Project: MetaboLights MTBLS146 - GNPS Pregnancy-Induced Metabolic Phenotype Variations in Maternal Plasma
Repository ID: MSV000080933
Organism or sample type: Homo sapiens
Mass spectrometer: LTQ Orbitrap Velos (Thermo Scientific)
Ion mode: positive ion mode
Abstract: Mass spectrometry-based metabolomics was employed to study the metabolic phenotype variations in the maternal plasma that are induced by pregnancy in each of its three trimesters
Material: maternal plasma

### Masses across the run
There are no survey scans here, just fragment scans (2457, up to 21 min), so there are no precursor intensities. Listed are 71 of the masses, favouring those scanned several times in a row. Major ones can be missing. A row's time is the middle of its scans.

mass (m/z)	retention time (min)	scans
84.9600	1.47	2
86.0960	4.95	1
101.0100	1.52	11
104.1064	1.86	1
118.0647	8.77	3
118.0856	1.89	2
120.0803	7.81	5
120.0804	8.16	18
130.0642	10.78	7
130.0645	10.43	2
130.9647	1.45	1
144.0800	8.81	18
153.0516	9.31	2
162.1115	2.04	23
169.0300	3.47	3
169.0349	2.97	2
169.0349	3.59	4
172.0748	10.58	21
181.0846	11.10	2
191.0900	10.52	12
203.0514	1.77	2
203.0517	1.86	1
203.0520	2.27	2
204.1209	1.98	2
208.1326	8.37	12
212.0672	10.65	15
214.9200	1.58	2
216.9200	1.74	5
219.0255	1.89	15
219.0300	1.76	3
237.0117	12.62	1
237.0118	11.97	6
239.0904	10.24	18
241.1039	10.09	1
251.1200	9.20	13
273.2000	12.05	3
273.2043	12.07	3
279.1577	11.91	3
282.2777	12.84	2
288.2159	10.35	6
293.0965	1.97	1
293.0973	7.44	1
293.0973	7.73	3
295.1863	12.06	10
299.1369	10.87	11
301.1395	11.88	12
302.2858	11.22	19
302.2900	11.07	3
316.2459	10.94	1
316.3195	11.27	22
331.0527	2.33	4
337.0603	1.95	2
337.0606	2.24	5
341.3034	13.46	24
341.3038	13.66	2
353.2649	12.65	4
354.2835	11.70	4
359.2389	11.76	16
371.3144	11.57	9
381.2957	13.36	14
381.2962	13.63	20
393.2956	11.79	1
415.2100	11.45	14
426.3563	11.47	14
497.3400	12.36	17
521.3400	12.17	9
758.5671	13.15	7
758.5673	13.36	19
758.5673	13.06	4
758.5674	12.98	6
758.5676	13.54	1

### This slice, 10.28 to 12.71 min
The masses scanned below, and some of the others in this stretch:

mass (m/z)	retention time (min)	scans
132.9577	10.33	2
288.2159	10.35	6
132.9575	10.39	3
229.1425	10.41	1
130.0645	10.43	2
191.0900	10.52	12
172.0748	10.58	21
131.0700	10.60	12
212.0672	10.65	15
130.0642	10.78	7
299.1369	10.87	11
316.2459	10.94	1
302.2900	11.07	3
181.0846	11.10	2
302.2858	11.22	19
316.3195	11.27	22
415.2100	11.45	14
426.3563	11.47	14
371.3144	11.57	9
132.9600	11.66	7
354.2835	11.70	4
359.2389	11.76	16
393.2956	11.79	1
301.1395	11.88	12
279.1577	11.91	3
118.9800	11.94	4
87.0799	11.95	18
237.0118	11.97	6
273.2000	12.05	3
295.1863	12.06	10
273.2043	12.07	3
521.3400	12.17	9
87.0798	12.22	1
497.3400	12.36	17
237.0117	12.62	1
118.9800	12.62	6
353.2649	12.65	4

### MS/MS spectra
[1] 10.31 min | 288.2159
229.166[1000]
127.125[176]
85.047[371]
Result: Tentative composition C15H30NO4+. This scan alone may not settle the call.

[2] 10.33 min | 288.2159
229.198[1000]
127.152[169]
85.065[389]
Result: Tentative composition C15H30NO4+. This scan alone may not settle the call. Much of the strong signal is not assigned to this ion.

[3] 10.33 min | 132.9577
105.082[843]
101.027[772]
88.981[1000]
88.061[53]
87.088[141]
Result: Reads as inorganic or metal-containing ion. This scan alone may not settle the call.

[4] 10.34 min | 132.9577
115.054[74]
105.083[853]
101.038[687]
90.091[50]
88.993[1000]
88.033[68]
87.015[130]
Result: Reads as inorganic or metal-containing ion. This scan alone may not settle the call.

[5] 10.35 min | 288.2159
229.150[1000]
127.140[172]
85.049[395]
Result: Tentative composition C15H30NO4+. This scan alone may not settle the call. Much of the strong signal is not assigned to this ion.

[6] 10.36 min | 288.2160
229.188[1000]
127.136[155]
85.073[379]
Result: Composition C15H30NO4+; not identified further. This scan alone may not settle the call. Much of the strong signal is not assigned to this ion.

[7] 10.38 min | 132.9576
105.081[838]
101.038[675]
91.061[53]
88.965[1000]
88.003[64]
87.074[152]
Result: Reads as inorganic or metal-containing ion. This scan alone may not settle the call.

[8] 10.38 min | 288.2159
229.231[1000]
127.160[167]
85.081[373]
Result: Composition C15H30NO4+; not identified further. This scan alone may not settle the call. Much of the strong signal is not assigned to this ion.

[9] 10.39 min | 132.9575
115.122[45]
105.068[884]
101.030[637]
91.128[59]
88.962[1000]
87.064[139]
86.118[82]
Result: Reads as inorganic or metal-containing ion. This scan alone may not settle the call.

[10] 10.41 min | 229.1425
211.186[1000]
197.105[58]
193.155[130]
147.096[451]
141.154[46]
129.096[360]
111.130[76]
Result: Tentative composition C12H21O4+. This scan alone may not settle the call. Much of the strong signal is not assigned to this ion.

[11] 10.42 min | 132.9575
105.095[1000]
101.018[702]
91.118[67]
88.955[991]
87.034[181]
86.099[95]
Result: Reads as inorganic or metal-containing ion. This scan alone may not settle the call.

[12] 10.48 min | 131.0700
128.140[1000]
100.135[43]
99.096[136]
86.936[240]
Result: Tentative composition C6H11O3+. Much of the strong signal is not assigned to this ion.

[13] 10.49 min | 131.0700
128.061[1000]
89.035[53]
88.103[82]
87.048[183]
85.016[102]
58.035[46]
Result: Tentative composition C6H11O3+. This scan alone may not settle the call. Much of the strong signal is not assigned to this ion.

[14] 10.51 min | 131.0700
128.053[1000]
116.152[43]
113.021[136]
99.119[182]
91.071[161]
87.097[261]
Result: Tentative composition C6H11O3+. Much of the strong signal is not assigned to this ion.

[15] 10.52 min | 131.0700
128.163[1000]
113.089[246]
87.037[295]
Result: Tentative composition C6H11O3+. Much of the strong signal is not assigned to this ion.

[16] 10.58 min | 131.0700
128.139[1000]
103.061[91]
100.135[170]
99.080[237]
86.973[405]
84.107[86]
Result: Tentative composition C6H11O3+. Much of the strong signal is not assigned to this ion.

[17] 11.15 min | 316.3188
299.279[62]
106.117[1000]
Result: Tentative composition C19H42NO2+. This scan alone may not settle the call. Much of the strong signal is not assigned to this ion.

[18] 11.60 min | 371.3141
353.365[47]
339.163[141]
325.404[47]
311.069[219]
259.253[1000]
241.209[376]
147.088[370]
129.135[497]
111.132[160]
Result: Tentative composition C22H43O4+. This scan alone may not settle the call. Much of the strong signal is not assigned to this ion.

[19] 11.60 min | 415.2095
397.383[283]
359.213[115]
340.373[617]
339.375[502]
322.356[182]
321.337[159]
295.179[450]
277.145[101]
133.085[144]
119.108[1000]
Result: Tentative composition C24H31O6+. This scan alone may not settle the call. Much of the strong signal is not assigned to this ion.

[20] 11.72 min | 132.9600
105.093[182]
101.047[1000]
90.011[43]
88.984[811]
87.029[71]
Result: Reads as inorganic or metal-containing ion. This scan alone may not settle the call.

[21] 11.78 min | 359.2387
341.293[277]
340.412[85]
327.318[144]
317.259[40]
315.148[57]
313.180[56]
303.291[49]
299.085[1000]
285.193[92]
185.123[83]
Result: Reads as siloxane background ion. This scan alone may not settle the call.

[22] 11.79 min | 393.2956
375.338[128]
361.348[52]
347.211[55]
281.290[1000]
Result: Tentative composition C22H42NaO4+. This ion alone may not settle the call. Much of the strong signal is not assigned to this ion.

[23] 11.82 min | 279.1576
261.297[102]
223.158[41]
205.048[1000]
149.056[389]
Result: Tentative composition C16H23O4+. This scan alone may not settle the call. Much of the strong signal is not assigned to this ion.

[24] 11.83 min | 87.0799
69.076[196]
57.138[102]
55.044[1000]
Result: Composition C5H11O+; not identified further. This scan alone may not settle the call. Much of the strong signal is not assigned to this ion.

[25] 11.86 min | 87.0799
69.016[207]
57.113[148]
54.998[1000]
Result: Tentative composition C5H11O+. This scan alone may not settle the call. Much of the strong signal is not assigned to this ion.

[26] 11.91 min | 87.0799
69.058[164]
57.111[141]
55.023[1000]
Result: Composition C5H11O+; not identified further. This scan alone may not settle the call. Much of the strong signal is not assigned to this ion.

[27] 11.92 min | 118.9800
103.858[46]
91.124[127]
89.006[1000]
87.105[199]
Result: Reads as inorganic or metal-containing ion. This scan alone may not settle the call.

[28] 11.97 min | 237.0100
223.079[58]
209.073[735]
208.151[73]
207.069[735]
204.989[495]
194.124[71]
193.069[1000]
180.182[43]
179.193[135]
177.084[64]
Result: Reads as inorganic or metal-containing ion. This scan alone may not settle the call.

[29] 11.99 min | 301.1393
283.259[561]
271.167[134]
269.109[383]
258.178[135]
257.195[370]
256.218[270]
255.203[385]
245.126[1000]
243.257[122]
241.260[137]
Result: Tentative composition C16H22NaO4+. This ion alone may not settle the call. Much of the strong signal is not assigned to this ion.

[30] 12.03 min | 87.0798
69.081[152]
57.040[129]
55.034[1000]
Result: Tentative composition C5H11O+. This scan alone may not settle the call. Much of the strong signal is not assigned to this ion.

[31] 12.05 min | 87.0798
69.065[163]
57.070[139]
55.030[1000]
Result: Composition C5H11O+; not identified further. This scan alone may not settle the call. Much of the strong signal is not assigned to this ion.

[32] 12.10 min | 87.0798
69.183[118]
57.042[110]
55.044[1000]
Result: Composition C5H11O+; not identified further. This scan alone may not settle the call. Much of the strong signal is not assigned to this ion.

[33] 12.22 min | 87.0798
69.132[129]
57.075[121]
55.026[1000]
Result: Tentative composition C5H11O+. This scan alone may not settle the call. Much of the strong signal is not assigned to this ion.

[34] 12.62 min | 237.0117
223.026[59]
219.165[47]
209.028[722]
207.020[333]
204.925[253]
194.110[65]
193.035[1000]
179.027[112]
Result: Reads as inorganic or metal-containing ion. This scan alone may not settle the call.

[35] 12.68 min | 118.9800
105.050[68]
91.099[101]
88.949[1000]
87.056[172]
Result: Reads as inorganic or metal-containing ion. This scan alone may not settle the call.

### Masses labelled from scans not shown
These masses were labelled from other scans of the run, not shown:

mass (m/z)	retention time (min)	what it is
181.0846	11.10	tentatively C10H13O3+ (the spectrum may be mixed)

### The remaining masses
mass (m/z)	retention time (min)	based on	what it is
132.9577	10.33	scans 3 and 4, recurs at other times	probably an inorganic or metal-containing ion (perhaps background, or a peak's tail)
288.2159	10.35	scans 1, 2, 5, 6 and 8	tentatively C15H30NO4+
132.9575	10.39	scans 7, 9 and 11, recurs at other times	probably an inorganic or metal-containing ion (perhaps background, or a peak's tail)
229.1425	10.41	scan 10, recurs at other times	tentatively C12H21O4+ (the spectrum may be mixed) (perhaps background, or a peak's tail)
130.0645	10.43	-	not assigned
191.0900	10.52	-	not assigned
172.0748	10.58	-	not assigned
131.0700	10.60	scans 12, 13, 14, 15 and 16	tentatively C6H11O3+ (the spectrum may be mixed)
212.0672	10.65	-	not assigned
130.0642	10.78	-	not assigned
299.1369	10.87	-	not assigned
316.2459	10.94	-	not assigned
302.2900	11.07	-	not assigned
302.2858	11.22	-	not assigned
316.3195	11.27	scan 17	tentatively C19H42NO2+ (the spectrum may be mixed)
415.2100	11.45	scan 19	tentatively C24H31O6+ (the spectrum may be mixed)
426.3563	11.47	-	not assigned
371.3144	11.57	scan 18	tentatively C22H43O4+ (the spectrum may be mixed)
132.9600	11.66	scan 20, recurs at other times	probably an inorganic or metal-containing ion (perhaps background, or a peak's tail)
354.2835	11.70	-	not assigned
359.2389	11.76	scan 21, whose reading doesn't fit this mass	not assigned
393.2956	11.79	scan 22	tentatively C22H42NaO4+ (the spectrum may be mixed)
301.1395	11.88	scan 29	tentatively C16H22NaO4+ (the spectrum may be mixed)
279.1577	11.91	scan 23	tentatively C16H23O4+ (the spectrum may be mixed)
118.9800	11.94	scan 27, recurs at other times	probably an inorganic or metal-containing ion (perhaps background, or a peak's tail)
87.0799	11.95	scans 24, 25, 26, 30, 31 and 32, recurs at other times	probably C5H11O+ (the spectrum may be mixed) (perhaps background, or a peak's tail)
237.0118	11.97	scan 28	probably an inorganic or metal-containing ion
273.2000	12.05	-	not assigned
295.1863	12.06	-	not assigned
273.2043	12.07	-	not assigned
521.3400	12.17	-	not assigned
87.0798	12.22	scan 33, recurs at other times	tentatively C5H11O+ (the spectrum may be mixed) (perhaps background, or a peak's tail)
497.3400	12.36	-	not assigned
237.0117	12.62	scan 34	probably an inorganic or metal-containing ion
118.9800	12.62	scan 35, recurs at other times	probably an inorganic or metal-containing ion (perhaps background, or a peak's tail)
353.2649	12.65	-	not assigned